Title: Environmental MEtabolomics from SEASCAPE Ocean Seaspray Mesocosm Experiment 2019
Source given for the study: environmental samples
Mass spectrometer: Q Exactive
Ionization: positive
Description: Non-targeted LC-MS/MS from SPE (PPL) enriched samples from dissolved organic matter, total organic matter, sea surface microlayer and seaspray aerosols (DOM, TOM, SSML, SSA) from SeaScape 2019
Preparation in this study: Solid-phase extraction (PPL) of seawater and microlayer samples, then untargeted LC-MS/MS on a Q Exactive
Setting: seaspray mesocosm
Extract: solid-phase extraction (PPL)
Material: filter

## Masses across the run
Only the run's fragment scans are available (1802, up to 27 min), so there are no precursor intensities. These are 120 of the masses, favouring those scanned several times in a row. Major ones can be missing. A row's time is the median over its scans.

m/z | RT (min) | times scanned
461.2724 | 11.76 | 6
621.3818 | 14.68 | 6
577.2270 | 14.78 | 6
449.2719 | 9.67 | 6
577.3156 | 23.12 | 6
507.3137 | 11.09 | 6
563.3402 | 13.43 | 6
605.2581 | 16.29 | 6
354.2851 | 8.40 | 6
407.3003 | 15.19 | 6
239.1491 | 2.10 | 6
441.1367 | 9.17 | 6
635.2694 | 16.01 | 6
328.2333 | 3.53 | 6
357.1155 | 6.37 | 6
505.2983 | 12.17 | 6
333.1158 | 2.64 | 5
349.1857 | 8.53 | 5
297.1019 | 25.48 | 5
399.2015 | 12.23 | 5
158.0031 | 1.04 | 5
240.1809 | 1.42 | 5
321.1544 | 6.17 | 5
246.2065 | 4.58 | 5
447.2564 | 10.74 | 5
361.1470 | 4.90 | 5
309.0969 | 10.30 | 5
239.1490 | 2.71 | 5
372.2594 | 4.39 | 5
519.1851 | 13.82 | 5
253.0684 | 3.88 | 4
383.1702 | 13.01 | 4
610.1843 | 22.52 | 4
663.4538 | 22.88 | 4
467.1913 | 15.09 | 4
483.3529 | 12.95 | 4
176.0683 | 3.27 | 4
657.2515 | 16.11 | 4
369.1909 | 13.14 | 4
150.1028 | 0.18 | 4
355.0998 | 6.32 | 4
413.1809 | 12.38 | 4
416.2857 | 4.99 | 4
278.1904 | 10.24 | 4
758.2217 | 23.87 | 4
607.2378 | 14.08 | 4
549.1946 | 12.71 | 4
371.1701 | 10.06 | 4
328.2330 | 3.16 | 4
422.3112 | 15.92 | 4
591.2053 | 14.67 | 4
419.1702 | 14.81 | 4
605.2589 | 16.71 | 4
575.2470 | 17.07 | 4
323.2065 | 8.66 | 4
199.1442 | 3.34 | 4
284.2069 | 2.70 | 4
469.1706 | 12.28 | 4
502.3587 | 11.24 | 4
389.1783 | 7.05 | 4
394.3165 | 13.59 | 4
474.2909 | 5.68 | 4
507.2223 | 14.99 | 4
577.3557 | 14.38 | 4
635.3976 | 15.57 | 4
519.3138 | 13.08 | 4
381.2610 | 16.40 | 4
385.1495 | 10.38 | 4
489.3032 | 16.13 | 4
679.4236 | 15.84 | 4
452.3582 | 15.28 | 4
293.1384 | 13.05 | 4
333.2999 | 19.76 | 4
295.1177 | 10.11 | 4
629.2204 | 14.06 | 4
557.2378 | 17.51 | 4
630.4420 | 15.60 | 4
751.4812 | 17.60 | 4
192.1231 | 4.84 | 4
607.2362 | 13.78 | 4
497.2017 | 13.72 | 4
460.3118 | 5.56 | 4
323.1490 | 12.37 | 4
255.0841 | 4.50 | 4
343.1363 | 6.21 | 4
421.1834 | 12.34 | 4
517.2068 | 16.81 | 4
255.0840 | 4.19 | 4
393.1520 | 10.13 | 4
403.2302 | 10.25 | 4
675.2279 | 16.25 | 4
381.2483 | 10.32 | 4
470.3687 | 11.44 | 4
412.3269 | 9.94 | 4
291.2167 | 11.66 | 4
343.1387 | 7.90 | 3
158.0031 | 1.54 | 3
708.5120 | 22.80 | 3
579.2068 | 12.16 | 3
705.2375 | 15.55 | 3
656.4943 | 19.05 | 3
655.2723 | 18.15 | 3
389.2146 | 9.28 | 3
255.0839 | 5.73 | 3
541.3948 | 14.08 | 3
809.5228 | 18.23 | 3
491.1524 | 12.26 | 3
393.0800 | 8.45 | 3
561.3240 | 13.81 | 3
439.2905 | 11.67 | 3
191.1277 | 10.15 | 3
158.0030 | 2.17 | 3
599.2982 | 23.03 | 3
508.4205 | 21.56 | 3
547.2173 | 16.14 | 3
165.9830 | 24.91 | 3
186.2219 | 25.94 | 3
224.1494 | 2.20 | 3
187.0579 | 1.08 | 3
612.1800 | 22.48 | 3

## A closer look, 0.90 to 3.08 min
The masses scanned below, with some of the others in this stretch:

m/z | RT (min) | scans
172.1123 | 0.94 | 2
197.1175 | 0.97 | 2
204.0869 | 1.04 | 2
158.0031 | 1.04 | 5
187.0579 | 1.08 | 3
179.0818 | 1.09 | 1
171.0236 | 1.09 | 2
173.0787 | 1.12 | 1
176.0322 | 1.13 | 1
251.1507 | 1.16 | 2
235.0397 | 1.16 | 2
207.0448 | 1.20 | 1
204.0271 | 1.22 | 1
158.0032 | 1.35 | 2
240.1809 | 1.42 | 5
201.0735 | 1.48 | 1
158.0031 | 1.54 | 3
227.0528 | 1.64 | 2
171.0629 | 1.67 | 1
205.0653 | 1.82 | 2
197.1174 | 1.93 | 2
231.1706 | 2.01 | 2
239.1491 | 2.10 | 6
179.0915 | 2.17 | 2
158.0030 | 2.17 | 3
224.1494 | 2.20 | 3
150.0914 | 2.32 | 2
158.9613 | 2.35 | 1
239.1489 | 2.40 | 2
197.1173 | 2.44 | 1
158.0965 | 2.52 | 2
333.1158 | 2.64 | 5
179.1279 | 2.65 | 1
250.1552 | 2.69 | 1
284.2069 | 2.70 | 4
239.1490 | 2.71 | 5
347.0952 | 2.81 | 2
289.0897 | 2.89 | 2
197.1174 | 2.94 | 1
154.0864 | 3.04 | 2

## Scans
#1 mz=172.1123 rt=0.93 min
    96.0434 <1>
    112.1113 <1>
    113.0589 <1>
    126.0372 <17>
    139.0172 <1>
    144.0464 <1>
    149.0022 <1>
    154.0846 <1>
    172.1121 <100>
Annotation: Best ion formula, uncertain: C12H14N+. This scan alone may not settle the call.

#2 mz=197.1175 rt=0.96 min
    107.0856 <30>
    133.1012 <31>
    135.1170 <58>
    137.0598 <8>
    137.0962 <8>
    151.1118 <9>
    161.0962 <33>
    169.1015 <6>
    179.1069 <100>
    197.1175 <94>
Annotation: Level 2: Loliolide | C11H16O3 | [M+H]+ | C1C(O)CC(C)(C)C2=CC(=O)OC12C. Belongs to Organoheterocyclic compounds > Benzofurans.
Peak assignments: m/z 107.0856 C8H11+ (loss of C3H6O3); m/z 133.1012 C10H13+ (loss of CH2O2 + H2O); m/z 135.1170 C10H15+ (loss of CH2O3); m/z 137.0598 C8H9O2+ (loss of C3H8O); m/z 137.0962 C9H13O+ (loss of C2H4O2); m/z 151.1118 C10H15O+ (loss of CH2O2); m/z 161.0962 C11H13O+ (loss of 2 H2O); m/z 179.1069 C11H15O2+ (loss of H2O); m/z 197.1175 C11H17O3+ (precursor)

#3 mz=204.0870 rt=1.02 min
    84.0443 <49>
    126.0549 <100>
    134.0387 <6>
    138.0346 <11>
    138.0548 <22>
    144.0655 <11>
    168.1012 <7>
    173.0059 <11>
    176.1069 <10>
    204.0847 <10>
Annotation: Likely formula C8H13NO5 ([M+H]+, ion C8H14NO5+). This scan alone may not settle the call. (p = 0.77).
Peak assignments: m/z 84.0443 C4H6NO+ (loss of C4H8O4); m/z 126.0549 C6H8NO2+ (loss of C2H6O3); m/z 138.0548 C7H8NO2+; m/z 144.0655 C6H10NO3+ (loss of C2H4O2); m/z 204.0847 C8H14NO5+ (precursor)

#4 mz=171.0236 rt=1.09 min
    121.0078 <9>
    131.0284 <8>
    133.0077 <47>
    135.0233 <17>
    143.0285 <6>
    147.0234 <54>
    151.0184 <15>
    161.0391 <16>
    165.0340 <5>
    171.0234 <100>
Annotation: Neutral losses: HF to 151.0184, CO to 143.0285.

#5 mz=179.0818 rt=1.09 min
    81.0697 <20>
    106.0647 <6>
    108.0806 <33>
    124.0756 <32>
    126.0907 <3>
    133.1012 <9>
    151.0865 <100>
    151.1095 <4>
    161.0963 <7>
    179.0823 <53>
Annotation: Best ion formula, uncertain: C9H11N2O2+. (p = 0.82).
Peak assignments: m/z 81.0697 C6H9+ (loss of C3H2N2O2); m/z 106.0647 C7H8N+ (loss of C2H3NO2); m/z 108.0806 C7H10N+ (loss of C2HNO2); m/z 124.0756 C7H10NO+ (loss of C2HNO); m/z 151.0865 C8H11N2O+ (loss of CO); m/z 179.0823 C9H11N2O2+ (precursor)

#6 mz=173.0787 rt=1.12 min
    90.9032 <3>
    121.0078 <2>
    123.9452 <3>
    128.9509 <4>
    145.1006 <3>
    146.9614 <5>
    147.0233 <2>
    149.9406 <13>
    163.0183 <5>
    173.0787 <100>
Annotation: Likely inorganic or metal-containing ion. (p = 0.80)

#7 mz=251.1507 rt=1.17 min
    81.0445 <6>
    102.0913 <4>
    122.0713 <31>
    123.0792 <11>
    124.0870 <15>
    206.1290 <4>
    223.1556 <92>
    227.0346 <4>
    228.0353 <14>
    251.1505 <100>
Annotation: Best ion formula, uncertain: C12H19N4O2+. (p = 0.73). Class: Diazines. This scan alone may not settle the call.
Structure candidates for C12H18N4O2 [M+H]+, most likely first: CC(=CCCO)N(C=O)Cc1cnc(C)nc1N (12%); CCC(=O)C(C)N(C=O)Cc1cnc(C)nc1N (in silico) (6%); not listed (82%)
Peak assignments: m/z 81.0445 C4H5N2+ (loss of C8H14N2O2); m/z 102.0913 C5H12NO+ (loss of C7H7N3O); m/z 122.0713 C6H8N3+ (loss of C6H11NO2); m/z 123.0792 C6H9N3+•; m/z 124.0870 C6H10N3+ (loss of C6H9NO2); m/z 206.1290 C11H16N3O+ (loss of CH3NO); m/z 223.1556 C11H19N4O+ (loss of CO); m/z 251.1505 C12H19N4O2+ (precursor)

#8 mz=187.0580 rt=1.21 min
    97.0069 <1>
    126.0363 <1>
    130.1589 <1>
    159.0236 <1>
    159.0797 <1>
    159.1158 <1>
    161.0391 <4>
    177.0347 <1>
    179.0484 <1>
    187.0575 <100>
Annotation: Likely inorganic or metal-containing ion. This scan alone may not settle the call. (p = 0.78)

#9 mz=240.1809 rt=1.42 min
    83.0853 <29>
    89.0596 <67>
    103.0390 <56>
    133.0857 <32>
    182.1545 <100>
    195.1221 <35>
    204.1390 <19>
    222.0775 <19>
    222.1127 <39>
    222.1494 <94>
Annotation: Best ion formula, uncertain: C10H26NO5+. This scan alone may not settle the call.

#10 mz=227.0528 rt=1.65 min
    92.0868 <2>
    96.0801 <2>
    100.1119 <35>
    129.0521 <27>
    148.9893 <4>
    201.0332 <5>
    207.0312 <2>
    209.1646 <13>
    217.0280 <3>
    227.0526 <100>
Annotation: Likely formula C8H12O6 ([M+Na]+, ion C8H12NaO6+).

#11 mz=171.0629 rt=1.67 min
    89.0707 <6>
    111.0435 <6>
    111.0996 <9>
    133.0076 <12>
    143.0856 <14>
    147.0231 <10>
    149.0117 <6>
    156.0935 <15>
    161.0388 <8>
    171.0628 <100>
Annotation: Best ion formula, uncertain: C6H12NaO4+. The call may need more than this one scan.

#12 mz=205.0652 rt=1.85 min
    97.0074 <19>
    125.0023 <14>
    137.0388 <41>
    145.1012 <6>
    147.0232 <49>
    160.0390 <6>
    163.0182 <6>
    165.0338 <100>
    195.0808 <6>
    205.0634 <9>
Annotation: Candidate ion formulas, none certain: C15H9O+, score 0.78.

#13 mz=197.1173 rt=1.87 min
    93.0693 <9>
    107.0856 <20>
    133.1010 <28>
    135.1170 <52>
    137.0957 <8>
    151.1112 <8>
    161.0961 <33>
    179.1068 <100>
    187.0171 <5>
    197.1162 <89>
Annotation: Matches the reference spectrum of Loliolide. Formula C11H16O3, ion [M+H]+, structure CC1(C)CC(O)CC2(C)OC(=O)C=C12. (Organoheterocyclic compounds / Benzofurans).
Peak assignments: m/z 93.0693 C7H9+ (loss of C4H8O3); m/z 107.0856 C8H11+ (loss of C3H6O3); m/z 133.1010 C10H13+ (loss of CH2O2 + H2O); m/z 135.1170 C10H15+ (loss of CH2O3); m/z 137.0957 C9H13O+ (loss of C2H4O2); m/z 151.1112 C10H15O+ (loss of CH2O2); m/z 161.0961 C11H13O+ (loss of 2 H2O); m/z 179.1068 C11H15O2+ (loss of H2O); m/z 197.1162 C11H17O3+ (precursor)

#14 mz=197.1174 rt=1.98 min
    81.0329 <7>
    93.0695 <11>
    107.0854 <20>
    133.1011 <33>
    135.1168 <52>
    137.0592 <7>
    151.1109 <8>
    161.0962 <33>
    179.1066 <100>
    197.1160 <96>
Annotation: Level 2: Loliolide | C11H16O3 | [M+H]+ | CC1(C)CC(O)CC2(C)OC(=O)C=C12. Class: Benzofurans.
Peak assignments: m/z 93.0695 C7H9+ (loss of C4H8O3); m/z 107.0854 C8H11+ (loss of C3H6O3); m/z 133.1011 C10H13+ (loss of CH2O2 + H2O); m/z 135.1168 C10H15+ (loss of CH2O3); m/z 137.0592 C8H9O2+ (loss of C3H8O); m/z 151.1109 C10H15O+ (loss of CH2O2); m/z 161.0962 C11H13O+ (loss of 2 H2O); m/z 179.1066 C11H15O2+ (loss of H2O); m/z 197.1160 C11H17O3+ (precursor)

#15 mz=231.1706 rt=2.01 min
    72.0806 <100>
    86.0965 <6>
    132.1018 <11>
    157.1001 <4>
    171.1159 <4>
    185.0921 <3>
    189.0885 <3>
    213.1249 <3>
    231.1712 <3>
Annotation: Best ion formula, uncertain: C11H23N2O3+. The call may need more than this one scan. (p = 0.69).
Peak assignments: m/z 72.0806 C4H10N+ (loss of C7H13NO3); m/z 86.0965 C5H12N+ (loss of C6H11NO3); m/z 132.1018 C6H14NO2+ (loss of C5H9NO); m/z 231.1712 C11H23N2O3+ (precursor)

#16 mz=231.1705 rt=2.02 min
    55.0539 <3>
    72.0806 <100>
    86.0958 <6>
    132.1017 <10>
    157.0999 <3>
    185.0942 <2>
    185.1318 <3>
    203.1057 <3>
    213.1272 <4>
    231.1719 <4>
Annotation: Likely formula C11H22N2O3 ([M+H]+, ion C11H23N2O3+). (p = 0.99). Class: Carboxylic acids and derivatives.
Structure candidates for C11H22N2O3 [M+H]+, most likely first: Valylleucine, CC(C)CC(NC(=O)C(N)C(C)C)C(=O)O (8%); ValylIsoleucine, CCC(C)C(NC(=O)C(N)C(C)C)C(=O)O (5%); not listed (87%)
Peak assignments: m/z 72.0806 C4H10N+ (loss of C7H13NO3); m/z 86.0958 C5H12N+ (loss of C6H11NO3); m/z 132.1017 C6H14NO2+ (loss of C5H9NO); m/z 231.1719 C11H23N2O3+ (precursor)

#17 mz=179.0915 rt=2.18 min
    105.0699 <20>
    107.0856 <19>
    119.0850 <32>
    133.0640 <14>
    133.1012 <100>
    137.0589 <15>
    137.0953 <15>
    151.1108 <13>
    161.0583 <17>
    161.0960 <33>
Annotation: Unassigned.

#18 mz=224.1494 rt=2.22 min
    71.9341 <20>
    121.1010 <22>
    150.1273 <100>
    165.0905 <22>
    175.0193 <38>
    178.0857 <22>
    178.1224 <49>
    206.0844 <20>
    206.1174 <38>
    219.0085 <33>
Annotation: Unassigned.

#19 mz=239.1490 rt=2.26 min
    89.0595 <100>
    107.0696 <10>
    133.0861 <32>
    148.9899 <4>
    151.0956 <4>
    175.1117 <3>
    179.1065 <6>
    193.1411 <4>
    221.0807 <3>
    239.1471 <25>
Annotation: Tentatively pentaethylene glycol, OCCOCCOCCOCCOCCO or a related isomer (C10H22O6, [M+H]+). This scan alone may not settle the call. (p = 0.54).
Structure candidates for C10H22O6 [M+H]+, most likely first: pentaethylene glycol, OCCOCCOCCOCCOCCO (39%); not listed (61%)
Peak assignments: m/z 89.0595 C4H9O2+ (loss of C6H14O4); m/z 107.0696 C4H11O3+ (loss of C6H12O3); m/z 133.0861 C6H13O3+ (loss of C4H10O3); m/z 151.0956 C6H15O4+ (loss of C4H8O2); m/z 239.1471 C10H23O6+ (precursor)

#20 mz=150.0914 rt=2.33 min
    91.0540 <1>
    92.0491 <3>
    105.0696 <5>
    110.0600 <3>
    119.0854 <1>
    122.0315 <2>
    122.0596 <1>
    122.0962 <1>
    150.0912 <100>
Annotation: The ion is C9H12NO+. (p = 1.00).
Peak assignments: m/z 91.0540 C7H7+ (loss of C2H5NO); m/z 92.0491 C6H6N+ (loss of C3H6O); m/z 105.0696 C8H9+ (loss of CH3NO); m/z 110.0600 C6H8NO+ (loss of C3H4); m/z 122.0596 C7H8NO+ (loss of C2H4); m/z 122.0962 C8H12N+ (loss of CO); m/z 150.0912 C9H12NO+ (precursor)

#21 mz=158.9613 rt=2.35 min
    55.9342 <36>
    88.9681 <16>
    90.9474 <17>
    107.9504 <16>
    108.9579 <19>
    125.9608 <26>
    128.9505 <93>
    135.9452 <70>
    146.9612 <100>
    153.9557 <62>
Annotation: Likely salt cluster ion. (p = 0.80)

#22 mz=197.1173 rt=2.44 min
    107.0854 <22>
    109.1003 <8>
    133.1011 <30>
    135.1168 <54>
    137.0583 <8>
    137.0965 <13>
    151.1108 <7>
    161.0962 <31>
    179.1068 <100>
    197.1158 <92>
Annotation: [M+H]+, C11H16O3, C1(=O)C=C2C(C)(C)CC(O)CC2(C)O1, Loliolide [level 2]. Belongs to Organoheterocyclic compounds / Benzofurans.
Peak assignments: m/z 107.0854 C8H11+ (loss of C3H6O3); m/z 109.1003 C8H13+ (loss of C3H4O3); m/z 133.1011 C10H13+ (loss of CH2O2 + H2O); m/z 135.1168 C10H15+ (loss of CH2O3); m/z 137.0965 C9H13O+ (loss of C2H4O2); m/z 151.1108 C10H15O+ (loss of CH2O2); m/z 161.0962 C11H13O+ (loss of 2 H2O); m/z 179.1068 C11H15O2+ (loss of H2O); m/z 197.1158 C11H17O3+ (precursor)

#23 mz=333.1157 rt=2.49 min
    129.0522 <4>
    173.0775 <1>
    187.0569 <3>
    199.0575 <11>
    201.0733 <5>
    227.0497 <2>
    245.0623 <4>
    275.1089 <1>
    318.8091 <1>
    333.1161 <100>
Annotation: Likely formula C12H22O9 ([M+Na]+, ion C12H22NaO9+). (p = 0.93).
Structure candidates for C12H22O9 [M+Na]+, most likely first: bis[2-(2-hydroxyethoxy)ethyl] 2-hydroxybutanedioate, O=C(CC(O)C(=O)OCCOCCO)OCCOCCO (9%); O=C(COCC(=O)OCCOCCO)OCCOCCO (in silico) (6%); not listed (85%)
Peak assignments: m/z 129.0522 C4H10NaO3+; m/z 173.0775 C6H14NaO4+ (loss of C6H8O5); m/z 187.0569 C6H12NaO5+ (loss of C6H10O4); m/z 199.0575 C7H12NaO5+ (loss of C5H10O4); m/z 201.0733 C7H14NaO5+ (loss of C5H8O4); m/z 245.0623 C8H14NaO7+ (loss of C4H8O2); m/z 333.1161 C12H22NaO9+ (precursor)

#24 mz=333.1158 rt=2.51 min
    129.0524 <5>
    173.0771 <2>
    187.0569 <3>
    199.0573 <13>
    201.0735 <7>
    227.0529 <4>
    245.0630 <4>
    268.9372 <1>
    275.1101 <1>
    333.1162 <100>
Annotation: Likely formula C12H22O9 ([M+Na]+, ion C12H22NaO9+). (p = 0.92).
Structure candidates for C12H22O9 [M+Na]+, most likely first: bis[2-(2-hydroxyethoxy)ethyl] 2-hydroxybutanedioate, O=C(CC(O)C(=O)OCCOCCO)OCCOCCO (9%); O=C(COCC(=O)OCCOCCO)OCCOCCO (in silico) (6%); not listed (85%)
Peak assignments: m/z 129.0524 C4H10NaO3+; m/z 187.0569 C6H12NaO5+ (loss of C6H10O4); m/z 199.0573 C7H12NaO5+ (loss of C5H10O4); m/z 201.0735 C7H14NaO5+ (loss of C5H8O4); m/z 227.0529 C8H12NaO6+ (loss of C4H10O3); m/z 245.0630 C8H14NaO7+ (loss of C4H8O2); m/z 275.1101 C10H20NaO7+ (loss of C2H2O2); m/z 333.1162 C12H22NaO9+ (precursor)

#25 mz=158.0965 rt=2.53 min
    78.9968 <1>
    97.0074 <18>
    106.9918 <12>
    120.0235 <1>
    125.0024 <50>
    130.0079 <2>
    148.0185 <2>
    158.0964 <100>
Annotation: Best ion formula, uncertain: C11H12N+. The call may need more than this one scan.

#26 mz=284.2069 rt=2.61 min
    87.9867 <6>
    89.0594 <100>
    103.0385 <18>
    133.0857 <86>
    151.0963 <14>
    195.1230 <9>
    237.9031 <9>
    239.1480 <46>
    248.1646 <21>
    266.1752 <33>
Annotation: Likely formula C12H26O6 ([M+NH4]+, ion C12H30NO6+). (p = 0.87). Class: Organooxygen compounds.
Structure candidates for C12H26O6 [M+NH4]+, most likely first: 3,6,9,12,15-Pentaoxaheptadecan-1-ol, CCOCCOCCOCCOCCOCCO (41%); not listed (59%)
Peak assignments: m/z 89.0594 C4H9O2+; m/z 103.0385 C4H7O3+; m/z 133.0857 C6H13O3+; m/z 151.0963 C6H15O4+ (loss of C6H15NO2); m/z 195.1230 C8H19O5+ (loss of C4H11NO); m/z 239.1480 C10H23O6+ (loss of C2H7N)

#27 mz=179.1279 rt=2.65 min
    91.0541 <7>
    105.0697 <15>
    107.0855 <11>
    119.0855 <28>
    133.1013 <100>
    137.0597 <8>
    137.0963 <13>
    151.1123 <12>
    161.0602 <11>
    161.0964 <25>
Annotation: Unknown.

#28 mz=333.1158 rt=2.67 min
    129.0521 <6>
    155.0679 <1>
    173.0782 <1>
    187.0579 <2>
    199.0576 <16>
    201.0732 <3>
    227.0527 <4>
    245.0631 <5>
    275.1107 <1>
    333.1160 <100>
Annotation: Likely formula C12H22O9 ([M+Na]+, ion C12H22NaO9+). (p = 0.94).
Structure candidates for C12H22O9 [M+Na]+, most likely first: bis[2-(2-hydroxyethoxy)ethyl] 2-hydroxybutanedioate, O=C(CC(O)C(=O)OCCOCCO)OCCOCCO (9%); O=C(COCC(=O)OCCOCCO)OCCOCCO (in silico) (6%); not listed (85%)
Peak assignments: m/z 129.0521 C4H10NaO3+; m/z 155.0679 C6H12NaO3+ (loss of C6H10O6); m/z 173.0782 C6H14NaO4+ (loss of C6H8O5); m/z 187.0579 C6H12NaO5+ (loss of C6H10O4); m/z 199.0576 C7H12NaO5+ (loss of C5H10O4); m/z 201.0732 C7H14NaO5+ (loss of C5H8O4); m/z 227.0527 C8H12NaO6+ (loss of C4H10O3); m/z 245.0631 C8H14NaO7+ (loss of C4H8O2); m/z 275.1107 C10H20NaO7+ (loss of C2H2O2); m/z 333.1160 C12H22NaO9+ (precursor)

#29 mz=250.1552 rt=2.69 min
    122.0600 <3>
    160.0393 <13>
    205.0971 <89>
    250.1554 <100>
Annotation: Best ion formula, uncertain: C13H20N3O2+. (p = 0.64).
Peak assignments: m/z 205.0971 C11H13N2O2+ (loss of C2H7N); m/z 250.1554 C13H20N3O2+ (precursor)

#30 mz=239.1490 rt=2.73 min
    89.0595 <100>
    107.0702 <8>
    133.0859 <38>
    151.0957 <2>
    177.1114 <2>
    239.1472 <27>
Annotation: The ion is C10H23O6+. (p = 1.00). Class: Organooxygen compounds. Possibly formed in the source.
Peak assignments: m/z 89.0595 C4H9O2+ (loss of C6H14O4); m/z 107.0702 C4H11O3+ (loss of C6H12O3); m/z 133.0859 C6H13O3+ (loss of C4H10O3); m/z 239.1472 C10H23O6+ (precursor)

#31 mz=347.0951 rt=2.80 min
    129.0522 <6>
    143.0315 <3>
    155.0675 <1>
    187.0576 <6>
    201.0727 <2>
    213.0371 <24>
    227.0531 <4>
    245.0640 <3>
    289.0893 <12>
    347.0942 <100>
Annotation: Likely formula C12H20O10 ([M+Na]+, ion C12H20NaO10+). (p = 0.97).
Peak assignments: m/z 129.0522 C4H10NaO3+; m/z 143.0315 C4H8NaO4+; m/z 155.0675 C6H12NaO3+ (loss of C6H8O7); m/z 187.0576 C6H12NaO5+ (loss of C6H8O5); m/z 201.0727 C7H14NaO5+ (loss of C5H6O5); m/z 213.0371 C7H10NaO6+ (loss of C5H10O4); m/z 227.0531 C8H12NaO6+ (loss of C4H8O4); m/z 245.0640 C8H14NaO7+ (loss of C4H6O3); m/z 289.0893 C10H18NaO8+ (loss of C2H2O2); m/z 347.0942 C12H20NaO10+ (precursor)

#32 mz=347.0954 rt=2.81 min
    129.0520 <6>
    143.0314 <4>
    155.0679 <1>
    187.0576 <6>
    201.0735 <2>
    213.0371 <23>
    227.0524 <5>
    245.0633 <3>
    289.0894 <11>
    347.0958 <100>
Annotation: Likely formula C12H20O10 ([M+Na]+, ion C12H20NaO10+). (p = 0.97).
Peak assignments: m/z 129.0520 C4H10NaO3+; m/z 143.0314 C4H8NaO4+; m/z 155.0679 C6H12NaO3+ (loss of C6H8O7); m/z 187.0576 C6H12NaO5+ (loss of C6H8O5); m/z 201.0735 C7H14NaO5+ (loss of C5H6O5); m/z 213.0371 C7H10NaO6+ (loss of C5H10O4); m/z 227.0524 C8H12NaO6+ (loss of C4H8O4); m/z 245.0633 C8H14NaO7+ (loss of C4H6O3); m/z 289.0894 C10H18NaO8+ (loss of C2H2O2); m/z 347.0958 C12H20NaO10+ (precursor)

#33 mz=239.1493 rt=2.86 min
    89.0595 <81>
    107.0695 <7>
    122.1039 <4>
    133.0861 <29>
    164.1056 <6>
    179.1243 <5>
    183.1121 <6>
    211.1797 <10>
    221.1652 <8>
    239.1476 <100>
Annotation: Tentatively pentaethylene glycol, OCCOCCOCCOCCOCCO (C10H22O6, [M+H]+). This scan alone may not settle the call. (p = 0.52).
Structure candidates for C10H22O6 [M+H]+, most likely first: pentaethylene glycol, OCCOCCOCCOCCOCCO (52%); not listed (48%)
Peak assignments: m/z 89.0595 C4H9O2+ (loss of C6H14O4); m/z 107.0695 C4H11O3+ (loss of C6H12O3); m/z 133.0861 C6H13O3+ (loss of C4H10O3); m/z 239.1476 C10H23O6+ (precursor)

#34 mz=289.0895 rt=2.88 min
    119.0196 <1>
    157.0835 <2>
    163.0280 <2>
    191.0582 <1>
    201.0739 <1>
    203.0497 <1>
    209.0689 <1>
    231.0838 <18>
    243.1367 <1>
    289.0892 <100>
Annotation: Likely formula C10H18O8 ([M+Na]+, ion C10H18NaO8+). (p = 0.72).
Peak assignments: m/z 157.0835 C6H14NaO3+ (loss of C4H4O5); m/z 231.0838 C8H16NaO6+ (loss of C2H2O2); m/z 289.0892 C10H18NaO8+ (precursor)

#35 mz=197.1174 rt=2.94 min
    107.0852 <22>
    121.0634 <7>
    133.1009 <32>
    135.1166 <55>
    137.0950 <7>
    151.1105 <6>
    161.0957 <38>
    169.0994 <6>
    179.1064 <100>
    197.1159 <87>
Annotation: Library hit: Loliolide; C11H16O3; [M+H]+; CC1(C)CC(O)CC2(C)OC(=O)C=C12. (Organoheterocyclic compounds / Benzofurans).
Peak assignments: m/z 107.0852 C8H11+ (loss of C3H6O3); m/z 133.1009 C10H13+ (loss of CH2O2 + H2O); m/z 135.1166 C10H15+ (loss of CH2O3); m/z 161.0957 C11H13O+ (loss of 2 H2O); m/z 179.1064 C11H15O2+ (loss of H2O); m/z 197.1159 C11H17O3+ (precursor)

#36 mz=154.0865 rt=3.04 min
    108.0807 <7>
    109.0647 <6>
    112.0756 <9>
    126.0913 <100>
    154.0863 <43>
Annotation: The ion is C8H12NO2+. (p = 1.00).
Peak assignments: m/z 108.0807 C7H10N+ (loss of CH2O2); m/z 109.0647 C7H9O+ (loss of CH3NO); m/z 112.0756 C6H10NO+ (loss of C2H2O); m/z 126.0913 C7H12NO+ (loss of CO); m/z 154.0863 C8H12NO2+ (precursor)

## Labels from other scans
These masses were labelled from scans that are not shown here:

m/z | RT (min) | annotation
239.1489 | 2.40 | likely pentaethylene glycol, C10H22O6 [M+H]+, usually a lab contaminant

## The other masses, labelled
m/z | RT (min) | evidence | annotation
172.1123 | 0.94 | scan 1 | tentatively C12H14N+
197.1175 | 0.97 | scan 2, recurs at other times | putatively Loliolide, C11H16O3 [M+H]+ (perhaps background, or a peak's tail)
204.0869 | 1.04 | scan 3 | probably C8H13NO5 [M+H]+
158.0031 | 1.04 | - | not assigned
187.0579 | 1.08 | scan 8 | probably an inorganic or metal-containing ion
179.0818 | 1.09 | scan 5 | tentatively C9H11N2O2+
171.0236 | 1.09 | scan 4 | not assigned
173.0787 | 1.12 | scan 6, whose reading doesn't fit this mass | not assigned
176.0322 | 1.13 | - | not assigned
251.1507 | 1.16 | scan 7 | tentatively C12H19N4O2+
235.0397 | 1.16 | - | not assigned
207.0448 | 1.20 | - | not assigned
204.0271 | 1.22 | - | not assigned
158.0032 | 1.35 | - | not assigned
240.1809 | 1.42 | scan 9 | tentatively C10H26NO5+
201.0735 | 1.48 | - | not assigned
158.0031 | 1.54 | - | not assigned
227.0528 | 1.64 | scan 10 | probably C8H12O6 [M+Na]+
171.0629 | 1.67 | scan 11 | tentatively C6H12NaO4+
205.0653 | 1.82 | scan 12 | not assigned
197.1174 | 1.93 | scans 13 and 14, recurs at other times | putatively Loliolide, C11H16O3 [M+H]+ (perhaps background, or a peak's tail)
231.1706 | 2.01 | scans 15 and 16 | probably C11H22N2O3 [M+H]+
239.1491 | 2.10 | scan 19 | tentatively pentaethylene glycol or an isomer, C10H22O6 [M+H]+, usually a lab contaminant
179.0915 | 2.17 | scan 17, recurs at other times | not assigned (perhaps background, or a peak's tail)
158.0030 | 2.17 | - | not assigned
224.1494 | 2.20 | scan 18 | not assigned
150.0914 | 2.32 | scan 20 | C9H12NO+
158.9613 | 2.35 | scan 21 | probably a salt cluster ion
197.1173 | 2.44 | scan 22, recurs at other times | putatively Loliolide, C11H16O3 [M+H]+ (perhaps background, or a peak's tail)
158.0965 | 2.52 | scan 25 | tentatively C11H12N+
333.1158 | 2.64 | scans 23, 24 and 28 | probably C12H22O9 [M+Na]+
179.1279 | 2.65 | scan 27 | not assigned
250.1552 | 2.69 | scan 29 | tentatively C13H20N3O2+
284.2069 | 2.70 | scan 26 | probably C12H26O6 [M+NH4]+, in a PEG-type series, so probably a contaminant
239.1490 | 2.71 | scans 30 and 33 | tentatively pentaethylene glycol, C10H22O6 [M+H]+, usually a lab contaminant
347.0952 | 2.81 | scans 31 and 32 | probably C12H20O10 [M+Na]+
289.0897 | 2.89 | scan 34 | probably C10H18O8 [M+Na]+
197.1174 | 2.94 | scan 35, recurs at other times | putatively Loliolide, C11H16O3 [M+H]+ (perhaps background, or a peak's tail)
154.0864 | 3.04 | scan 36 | C8H12NO2+